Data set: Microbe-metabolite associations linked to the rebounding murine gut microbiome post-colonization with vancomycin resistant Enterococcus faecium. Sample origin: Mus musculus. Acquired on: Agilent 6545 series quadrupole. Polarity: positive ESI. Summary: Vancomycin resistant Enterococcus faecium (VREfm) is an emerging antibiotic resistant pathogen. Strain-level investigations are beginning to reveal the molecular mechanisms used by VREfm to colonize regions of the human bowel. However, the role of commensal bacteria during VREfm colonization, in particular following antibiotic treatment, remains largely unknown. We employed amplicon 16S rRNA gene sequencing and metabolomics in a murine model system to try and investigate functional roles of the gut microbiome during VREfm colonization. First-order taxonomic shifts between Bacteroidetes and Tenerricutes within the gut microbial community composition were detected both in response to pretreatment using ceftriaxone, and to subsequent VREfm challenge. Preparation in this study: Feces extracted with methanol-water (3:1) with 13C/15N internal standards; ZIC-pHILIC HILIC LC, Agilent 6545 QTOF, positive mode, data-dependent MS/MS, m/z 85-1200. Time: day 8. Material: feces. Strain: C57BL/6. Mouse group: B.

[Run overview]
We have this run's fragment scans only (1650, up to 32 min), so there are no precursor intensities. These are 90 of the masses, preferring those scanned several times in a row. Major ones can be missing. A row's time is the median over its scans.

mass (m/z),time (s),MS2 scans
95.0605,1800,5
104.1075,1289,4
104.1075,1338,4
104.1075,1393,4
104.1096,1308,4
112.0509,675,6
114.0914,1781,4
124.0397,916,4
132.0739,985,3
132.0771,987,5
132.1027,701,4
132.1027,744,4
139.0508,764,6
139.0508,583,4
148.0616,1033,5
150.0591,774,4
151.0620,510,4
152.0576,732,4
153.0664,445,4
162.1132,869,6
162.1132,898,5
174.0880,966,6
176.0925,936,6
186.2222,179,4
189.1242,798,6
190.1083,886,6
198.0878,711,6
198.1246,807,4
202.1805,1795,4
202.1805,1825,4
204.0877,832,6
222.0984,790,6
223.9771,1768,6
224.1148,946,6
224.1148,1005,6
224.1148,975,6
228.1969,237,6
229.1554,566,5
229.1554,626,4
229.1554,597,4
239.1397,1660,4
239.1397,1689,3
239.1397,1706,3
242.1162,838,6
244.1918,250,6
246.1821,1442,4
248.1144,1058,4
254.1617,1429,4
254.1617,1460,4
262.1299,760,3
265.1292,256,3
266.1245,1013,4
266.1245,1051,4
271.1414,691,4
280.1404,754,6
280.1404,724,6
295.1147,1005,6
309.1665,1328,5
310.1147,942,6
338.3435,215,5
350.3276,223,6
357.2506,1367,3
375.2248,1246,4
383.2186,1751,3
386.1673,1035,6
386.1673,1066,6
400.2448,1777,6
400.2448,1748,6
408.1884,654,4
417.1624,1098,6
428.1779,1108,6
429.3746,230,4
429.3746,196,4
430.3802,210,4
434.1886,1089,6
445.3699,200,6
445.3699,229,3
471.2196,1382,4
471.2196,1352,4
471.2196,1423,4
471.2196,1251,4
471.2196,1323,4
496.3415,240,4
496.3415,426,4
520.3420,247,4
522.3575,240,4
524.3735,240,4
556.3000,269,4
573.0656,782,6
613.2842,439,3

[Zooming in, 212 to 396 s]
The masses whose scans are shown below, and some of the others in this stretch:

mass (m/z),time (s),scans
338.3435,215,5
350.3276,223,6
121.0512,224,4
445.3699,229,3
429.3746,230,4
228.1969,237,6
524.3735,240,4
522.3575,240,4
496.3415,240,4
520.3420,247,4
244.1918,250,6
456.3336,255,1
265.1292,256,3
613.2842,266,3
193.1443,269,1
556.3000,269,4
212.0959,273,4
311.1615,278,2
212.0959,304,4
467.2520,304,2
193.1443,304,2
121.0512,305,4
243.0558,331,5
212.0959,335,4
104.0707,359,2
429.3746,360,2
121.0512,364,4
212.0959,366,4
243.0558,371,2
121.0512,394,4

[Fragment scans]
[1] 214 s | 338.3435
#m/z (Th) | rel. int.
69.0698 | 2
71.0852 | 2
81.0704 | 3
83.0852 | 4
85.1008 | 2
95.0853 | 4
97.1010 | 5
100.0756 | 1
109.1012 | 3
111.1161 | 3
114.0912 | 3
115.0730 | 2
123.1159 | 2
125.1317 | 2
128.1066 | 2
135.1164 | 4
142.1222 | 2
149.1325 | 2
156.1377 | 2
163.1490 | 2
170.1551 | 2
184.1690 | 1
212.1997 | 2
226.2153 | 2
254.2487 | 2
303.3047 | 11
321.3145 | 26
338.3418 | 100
Lipid FA 22:1 amide (C22H43NO, [M+H]+), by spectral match. Double-bond position and branching are not determined. Compound class: fatty acid amide.
Annotated peaks:
  m/z 81.0704 C6H9+
  m/z 83.0852 C6H11+
  m/z 85.1008 C6H13+
  m/z 95.0853 C7H11+
  m/z 97.1010 C7H13+
  m/z 100.0756 C5H10NO+
  m/z 109.1012 C8H13+
  m/z 111.1161 C8H15+
  m/z 114.0912 C6H12NO+
  m/z 123.1159 C9H15+
  m/z 125.1317 C9H17+
  m/z 128.1066 C7H14NO+
  m/z 135.1164 C10H15+
  m/z 142.1222 C8H16NO+
  m/z 149.1325 C11H17+
  m/z 156.1377 C9H18NO+
  m/z 184.1690 C11H22NO+
  m/z 212.1997 C13H26NO+
  m/z 226.2153 C14H28NO+
  m/z 303.3047 C22H39+
  m/z 321.3145 C22H41O+
  m/z 338.3418 C22H44NO+ (precursor)

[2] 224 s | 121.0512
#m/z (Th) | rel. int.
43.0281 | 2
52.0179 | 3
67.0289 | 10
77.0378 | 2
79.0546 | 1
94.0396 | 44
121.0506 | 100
Likely Purine, c1ncc2nc[nH]c2n1 (C5H4N4, [M+H]+).
Structure candidates for C5H4N4 [M+H]+, most likely first:
  Purine, c1ncc2nc[nH]c2n1, p=0.86
  something else, p=0.14
Annotated peaks:
  m/z 52.0179 C3H2N+
  m/z 67.0289 C3H3N2+
  m/z 94.0396 C4H4N3+
  m/z 121.0506 C5H5N4+ (precursor)

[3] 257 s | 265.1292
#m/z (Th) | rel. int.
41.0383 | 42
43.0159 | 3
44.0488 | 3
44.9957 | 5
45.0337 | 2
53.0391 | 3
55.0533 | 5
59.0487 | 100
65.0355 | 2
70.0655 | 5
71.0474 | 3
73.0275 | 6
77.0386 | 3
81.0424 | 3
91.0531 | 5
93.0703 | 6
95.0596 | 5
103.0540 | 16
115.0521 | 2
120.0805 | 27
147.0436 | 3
Ranked ion formulas (unconfirmed): C11H21O7+, score 0.79. If right, neutral C11H20O7, [M+H]+. Assuming C11H21O7+: fragment formulas: 103.0540 C8H7+, 93.0703 C7H9+, 91.0531 C7H7+, 73.0275 C3H5O2+, 59.0487 C3H7O+, 55.0533 C4H7+, 41.0383 C3H5+.

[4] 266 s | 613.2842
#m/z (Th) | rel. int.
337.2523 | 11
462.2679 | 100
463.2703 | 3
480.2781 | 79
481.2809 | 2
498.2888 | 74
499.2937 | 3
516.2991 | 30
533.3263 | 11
[M+NH4]+ of C26H45NO10S2; a weak lead is 3-Sulfocholyltaurine, CC(CCC(=O)NCCS(=O)(=O)O)C1CCC2C3C(O)CC4CC(OS(=O)(=O)O)CCC4(C)C3CC(O)C12C or something close to it. Class: Steroids and steroid derivatives.
Structure candidates for C26H45NO10S2 [M+NH4]+, most likely first:
  3-Sulfocholyltaurine, CC(CCC(=O)NCCS(=O)(=O)O)C1CCC2C3C(O)CC4CC(OS(=O)(=O)O)CCC4(C)C3CC(O)C12C, p=0.13
  CC(CCC(=O)NCCS(=O)(=O)O)C1CCC2C3C(OS(=O)(=O)O)CC4CC(O)CCC4(C)C3CC(O)C12C, p=0.10
  CC(CCC(=O)NCCS(=O)(=O)O)C1CCC2C3C(OS(=O)(=O)O)C(O)C4CC(O)CCC4(C)C3CCC12C, p=0.04
  something else, p=0.73
Annotated peaks:
  m/z 498.2888 C23H48NO6S2+
  m/z 516.2991 C26H46NO7S+
  m/z 533.3263 C26H49N2O7S+

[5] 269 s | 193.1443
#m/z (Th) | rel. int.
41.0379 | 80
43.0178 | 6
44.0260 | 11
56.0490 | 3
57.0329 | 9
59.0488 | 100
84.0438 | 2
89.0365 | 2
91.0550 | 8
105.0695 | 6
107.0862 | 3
Ion C9H21O4+, likely [M+H]+ of C9H20O4; structure open. Class: Organooxygen compounds.
Annotated peaks:
  m/z 41.0379 C3H5+
  m/z 43.0178 C2H3O+
  m/z 57.0329 C3H5O+
  m/z 59.0488 C3H7O+
  m/z 105.0695 C8H9+

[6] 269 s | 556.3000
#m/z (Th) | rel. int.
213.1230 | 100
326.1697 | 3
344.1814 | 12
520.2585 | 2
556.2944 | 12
Ion C25H42N5O9+, likely [M+H]+ of C25H41N5O9; structure open. A better scan would help confirm this.
Structure candidates for C25H41N5O9 [M+H]+, most likely first:
  CC(=O)NC(C(=O)NC(C(=O)NC(C(=O)N1CCCC1C(=O)N1CCCC1C(=O)O)C(C)C)C(C)O)C(C)O (in silico), p=0.19
  something else, p=0.81
Annotated peaks:
  m/z 213.1230 C10H17N2O3+
  m/z 344.1814 C15H26N3O6+
  m/z 556.2944 C25H42N5O9+ (precursor)

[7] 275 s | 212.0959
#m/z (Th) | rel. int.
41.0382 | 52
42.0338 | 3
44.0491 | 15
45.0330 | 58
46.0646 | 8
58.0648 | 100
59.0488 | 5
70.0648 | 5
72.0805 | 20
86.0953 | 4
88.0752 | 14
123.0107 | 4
Likely C[N+](C)(CCO)CCCS(=O)(=O)[O-] (C7H18NO4S, [M]+).
Structure candidates for C7H17NO4S [M]+, most likely first:
  C[N+](C)(CCO)CCCS(=O)(=O)[O-], p=0.81
  something else, p=0.19
Annotated peaks:
  m/z 41.0382 C3H5+
  m/z 44.0491 C2H6N+
  m/z 45.0330 C2H5O+
  m/z 46.0646 C2H8N+
  m/z 58.0648 C3H8N+ dimethyliminium
  m/z 59.0488 C3H7O+
  m/z 70.0648 C4H8N+
  m/z 72.0805 C4H10N+
  m/z 88.0752 C4H10NO+

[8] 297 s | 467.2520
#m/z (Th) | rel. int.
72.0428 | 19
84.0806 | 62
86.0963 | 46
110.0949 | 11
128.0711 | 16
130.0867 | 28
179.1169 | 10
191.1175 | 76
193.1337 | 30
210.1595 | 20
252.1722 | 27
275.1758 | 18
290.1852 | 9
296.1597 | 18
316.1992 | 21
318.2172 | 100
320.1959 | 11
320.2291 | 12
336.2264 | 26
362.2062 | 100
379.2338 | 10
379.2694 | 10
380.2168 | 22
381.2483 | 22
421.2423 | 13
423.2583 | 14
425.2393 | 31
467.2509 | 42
Best ion formula, uncertain: C22H35N4O7+.
Structure candidates for C22H34N4O7 [M+H]+, most likely first:
  CC(=O)NC(CCCCN=c1ccn(CCCCC(NC(C)=O)C(=O)O)c(C)c1O)C(=O)O, p=0.11
  something else, p=0.89
Annotated peaks:
  m/z 84.0806 C5H10N+
  m/z 86.0963 C5H12N+
  m/z 128.0711 C6H10NO2+
  m/z 130.0867 C6H12NO2+
  m/z 179.1169 C10H15N2O+
  m/z 191.1175 C11H15N2O+
  m/z 193.1337 C11H17N2O+
  m/z 210.1595 C11H20N3O+
  m/z 252.1722 C15H24O3+•
  m/z 275.1758 C16H23N2O2+
  m/z 290.1852 C16H24N3O2+
  m/z 296.1597 C14H22N3O4+
  m/z 318.2172 C18H28N3O2+
  m/z 320.1959 C17H26N3O3+
  m/z 336.2264 C18H30N3O3+
  m/z 362.2062 C19H28N3O4+
  m/z 379.2338 C19H31N4O4+
  m/z 379.2694 C20H35N4O3+
  m/z 380.2168 C19H30N3O5+
  m/z 381.2483 C19H33N4O4+
  m/z 421.2423 C21H33N4O5+
  m/z 423.2583 C21H35N4O5+
  m/z 425.2393 C20H33N4O6+
  m/z 467.2509 C22H35N4O7+ (precursor)

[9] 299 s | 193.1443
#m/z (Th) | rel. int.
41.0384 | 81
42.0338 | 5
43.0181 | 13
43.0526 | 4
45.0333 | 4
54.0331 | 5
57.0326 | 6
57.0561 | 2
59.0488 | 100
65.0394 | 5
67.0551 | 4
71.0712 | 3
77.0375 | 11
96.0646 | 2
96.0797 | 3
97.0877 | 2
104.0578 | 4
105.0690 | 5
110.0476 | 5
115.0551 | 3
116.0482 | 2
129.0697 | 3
Ion C9H21O4+, likely [M+H]+ of C9H20O4; structure open. Class: Organooxygen compounds.
Annotated peaks:
  m/z 41.0384 C3H5+
  m/z 43.0181 C2H3O+
  m/z 45.0333 C2H5O+
  m/z 57.0326 C3H5O+
  m/z 59.0488 C3H7O+
  m/z 65.0394 C5H5+
  m/z 67.0551 C5H7+
  m/z 77.0375 C6H5+
  m/z 105.0690 C8H9+

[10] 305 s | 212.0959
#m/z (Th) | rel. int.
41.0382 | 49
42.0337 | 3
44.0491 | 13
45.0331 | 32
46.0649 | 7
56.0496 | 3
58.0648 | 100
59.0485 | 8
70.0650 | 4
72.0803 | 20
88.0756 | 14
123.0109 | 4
Likely C[N+](C)(CCO)CCCS(=O)(=O)[O-] (C7H18NO4S, [M]+). Class: Organic sulfonic acids and derivatives.
Structure candidates for C7H17NO4S [M]+, most likely first:
  C[N+](C)(CCO)CCCS(=O)(=O)[O-], p=0.81
  something else, p=0.19
Annotated peaks:
  m/z 41.0382 C3H5+
  m/z 44.0491 C2H6N+
  m/z 45.0331 C2H5O+
  m/z 46.0649 C2H8N+
  m/z 58.0648 C3H8N+ dimethyliminium
  m/z 59.0485 C3H7O+
  m/z 70.0650 C4H8N+
  m/z 72.0803 C4H10N+
  m/z 88.0756 C4H10NO+
  m/z 123.0109 C3H7O3S+

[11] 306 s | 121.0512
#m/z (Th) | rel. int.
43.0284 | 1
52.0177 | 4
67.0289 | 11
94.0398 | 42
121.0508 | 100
Likely Purine, c1ncc2nc[nH]c2n1 (C5H4N4, [M+H]+).
Structure candidates for C5H4N4 [M+H]+, most likely first:
  Purine, c1ncc2nc[nH]c2n1, p=0.86
  something else, p=0.14
Annotated peaks:
  m/z 52.0177 C3H2N+
  m/z 67.0289 C3H3N2+
  m/z 94.0398 C4H4N3+
  m/z 121.0508 C5H5N4+ (precursor)

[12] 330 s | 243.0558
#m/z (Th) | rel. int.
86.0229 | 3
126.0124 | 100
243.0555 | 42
Likely CON=C(C(=O)NCC=O)c1csc(N)n1 (C8H10N4O3S, [M+H]+). Class: Azoles.
Structure candidates for C8H10N4O3S [M+H]+, most likely first:
  CON=C(C(=O)NCC=O)c1csc(N)n1, p=0.70
  something else, p=0.30
Annotated peaks:
  m/z 126.0124 C4H4N3S+
  m/z 243.0555 C8H11N4O3S+ (precursor)

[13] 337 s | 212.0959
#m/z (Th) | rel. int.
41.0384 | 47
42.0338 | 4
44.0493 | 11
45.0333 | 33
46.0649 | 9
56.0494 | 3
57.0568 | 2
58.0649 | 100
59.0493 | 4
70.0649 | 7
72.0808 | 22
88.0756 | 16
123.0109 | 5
Likely C[N+](C)(CCO)CCCS(=O)(=O)[O-] (C7H18NO4S, [M]+). Class: Organic sulfonic acids and derivatives.
Structure candidates for C7H17NO4S [M]+, most likely first:
  C[N+](C)(CCO)CCCS(=O)(=O)[O-], p=0.81
  something else, p=0.19
Annotated peaks:
  m/z 41.0384 C3H5+
  m/z 44.0493 C2H6N+
  m/z 45.0333 C2H5O+
  m/z 46.0649 C2H8N+
  m/z 58.0649 C3H8N+ dimethyliminium
  m/z 70.0649 C4H8N+
  m/z 72.0808 C4H10N+
  m/z 88.0756 C4H10NO+
  m/z 123.0109 C3H7O3S+

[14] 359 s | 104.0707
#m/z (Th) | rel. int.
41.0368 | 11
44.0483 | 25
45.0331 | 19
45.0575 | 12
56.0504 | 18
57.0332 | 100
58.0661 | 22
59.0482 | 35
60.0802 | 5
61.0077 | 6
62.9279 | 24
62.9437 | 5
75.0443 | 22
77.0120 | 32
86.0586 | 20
Likely 3-aminoisobutanoic acid, CC(CN)C(=O)O (C4H9NO2, [M+H]+). A better scan would help confirm this.
Structure candidates for C4H9NO2 [M+H]+, most likely first:
  3-aminoisobutanoic acid, CC(CN)C(=O)O, p=0.77
  something else, p=0.23
Annotated peaks:
  m/z 45.0331 C2H5O+
  m/z 57.0332 C3H5O+
  m/z 59.0482 C3H7O+
  m/z 60.0802 C3H10N+
  m/z 75.0443 C3H7O2+

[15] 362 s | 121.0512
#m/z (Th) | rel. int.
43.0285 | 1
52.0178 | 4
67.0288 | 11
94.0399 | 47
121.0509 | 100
Likely Purine, c1ncc2nc[nH]c2n1 (C5H4N4, [M+H]+).
Structure candidates for C5H4N4 [M+H]+, most likely first:
  Purine, c1ncc2nc[nH]c2n1, p=0.86
  something else, p=0.14
Annotated peaks:
  m/z 52.0178 C3H2N+
  m/z 67.0288 C3H3N2+
  m/z 94.0399 C4H4N3+
  m/z 121.0509 C5H5N4+ (precursor)

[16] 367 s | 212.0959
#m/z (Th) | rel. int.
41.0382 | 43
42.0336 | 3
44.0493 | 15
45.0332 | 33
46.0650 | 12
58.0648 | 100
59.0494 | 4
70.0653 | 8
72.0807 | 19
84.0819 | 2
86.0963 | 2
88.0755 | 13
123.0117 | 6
Likely C[N+](C)(CCO)CCCS(=O)(=O)[O-] (C7H18NO4S, [M]+). Class: Organic sulfonic acids and derivatives.
Structure candidates for C7H17NO4S [M]+, most likely first:
  C[N+](C)(CCO)CCCS(=O)(=O)[O-], p=0.81
  something else, p=0.19
Annotated peaks:
  m/z 41.0382 C3H5+
  m/z 44.0493 C2H6N+
  m/z 45.0332 C2H5O+
  m/z 46.0650 C2H8N+
  m/z 58.0648 C3H8N+ dimethyliminium
  m/z 59.0494 C3H7O+
  m/z 70.0653 C4H8N+
  m/z 72.0807 C4H10N+
  m/z 88.0755 C4H10NO+
  m/z 123.0117 C3H7O3S+

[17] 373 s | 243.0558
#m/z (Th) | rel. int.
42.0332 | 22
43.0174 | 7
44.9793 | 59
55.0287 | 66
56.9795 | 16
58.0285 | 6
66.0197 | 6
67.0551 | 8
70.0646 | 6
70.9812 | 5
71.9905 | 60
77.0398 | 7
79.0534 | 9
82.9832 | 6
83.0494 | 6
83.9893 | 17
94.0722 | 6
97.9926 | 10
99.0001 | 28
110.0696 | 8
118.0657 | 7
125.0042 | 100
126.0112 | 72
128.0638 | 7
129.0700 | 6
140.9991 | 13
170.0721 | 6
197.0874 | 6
Tentatively CON=C(C(=O)NCC=O)c1csc(N)n1 (C8H10N4O3S, [M+H]+). Class: Azoles.
Structure candidates for C8H10N4O3S [M+H]+, most likely first:
  CON=C(C(=O)NCC=O)c1csc(N)n1, p=0.66
  something else, p=0.34
Annotated peaks:
  m/z 42.0332 C2H4N+
  m/z 43.0174 C2H3O+
  m/z 44.9793 CHS+
  m/z 55.0287 C2H3N2+
  m/z 56.9795 C2HS+
  m/z 58.0285 C2H4NO+
  m/z 70.0646 C4H8N+
  m/z 71.9905 C2H2NS+
  m/z 79.0534 C6H7+
  m/z 83.0494 C5H7O+
  m/z 83.9893 C3H2NS+
  m/z 97.9926 C3H2N2S+•
  m/z 99.0001 C3H3N2S+
  m/z 125.0042 C4H3N3S+•
  m/z 126.0112 C4H4N3S+
  m/z 140.9991 C4H3N3OS+•

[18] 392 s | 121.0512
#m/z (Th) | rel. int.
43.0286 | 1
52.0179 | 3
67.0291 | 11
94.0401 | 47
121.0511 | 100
Likely Purine, c1ncc2nc[nH]c2n1 (C5H4N4, [M+H]+).
Structure candidates for C5H4N4 [M+H]+, most likely first:
  Purine, c1ncc2nc[nH]c2n1, p=0.86
  something else, p=0.14
Annotated peaks:
  m/z 52.0179 C3H2N+
  m/z 67.0291 C3H3N2+
  m/z 94.0401 C4H4N3+
  m/z 121.0511 C5H5N4+ (precursor)

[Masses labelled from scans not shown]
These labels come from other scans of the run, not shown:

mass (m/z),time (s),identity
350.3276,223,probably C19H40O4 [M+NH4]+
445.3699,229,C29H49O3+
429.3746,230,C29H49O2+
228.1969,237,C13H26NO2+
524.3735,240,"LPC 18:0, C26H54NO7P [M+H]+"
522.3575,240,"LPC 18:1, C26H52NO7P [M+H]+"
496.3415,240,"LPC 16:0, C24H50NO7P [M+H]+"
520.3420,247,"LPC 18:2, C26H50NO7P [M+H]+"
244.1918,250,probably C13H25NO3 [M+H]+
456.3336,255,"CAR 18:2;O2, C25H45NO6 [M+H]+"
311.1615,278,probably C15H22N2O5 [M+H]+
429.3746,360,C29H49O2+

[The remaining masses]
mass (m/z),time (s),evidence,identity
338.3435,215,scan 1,"putatively FA 22:1 amide, C22H43NO [M+H]+, usually a lab contaminant"
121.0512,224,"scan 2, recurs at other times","likely Purine, C5H4N4 [M+H]+ (perhaps background, or a peak's tail)"
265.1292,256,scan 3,not assigned
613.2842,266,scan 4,"tentatively 3-Sulfocholyltaurine or an isomer, C26H45NO10S2 [M+NH4]+"
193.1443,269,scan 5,probably C9H20O4 [M+H]+
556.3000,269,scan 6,probably C25H41N5O9 [M+H]+
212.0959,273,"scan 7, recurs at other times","likely C[N+](C)(CCO)CCCS(=O)(=O)[O-], C7H18NO4S [M]+, usually a lab contaminant (perhaps background, or a peak's tail)"
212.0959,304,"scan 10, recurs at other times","likely C[N+](C)(CCO)CCCS(=O)(=O)[O-], C7H18NO4S [M]+, usually a lab contaminant (perhaps background, or a peak's tail)"
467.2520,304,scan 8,tentatively C22H35N4O7+
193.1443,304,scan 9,probably C9H20O4 [M+H]+
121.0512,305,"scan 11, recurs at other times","likely Purine, C5H4N4 [M+H]+ (perhaps background, or a peak's tail)"
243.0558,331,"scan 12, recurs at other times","likely CON=C(C(=O)NCC=O)c1csc(N)n1, C8H10N4O3S [M+H]+ (perhaps background, or a peak's tail)"
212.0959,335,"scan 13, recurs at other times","likely C[N+](C)(CCO)CCCS(=O)(=O)[O-], C7H18NO4S [M]+, usually a lab contaminant (perhaps background, or a peak's tail)"
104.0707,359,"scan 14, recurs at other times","likely 3-aminoisobutanoic acid, C4H9NO2 [M+H]+ (perhaps background, or a peak's tail)"
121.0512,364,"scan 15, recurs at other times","likely Purine, C5H4N4 [M+H]+ (perhaps background, or a peak's tail)"
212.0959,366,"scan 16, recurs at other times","likely C[N+](C)(CCO)CCCS(=O)(=O)[O-], C7H18NO4S [M]+, usually a lab contaminant (perhaps background, or a peak's tail)"
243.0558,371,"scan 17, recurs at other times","tentatively CON=C(C(=O)NCC=O)c1csc(N)n1, C8H10N4O3S [M+H]+ (perhaps background, or a peak's tail)"
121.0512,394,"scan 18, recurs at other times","likely Purine, C5H4N4 [M+H]+ (perhaps background, or a peak's tail)"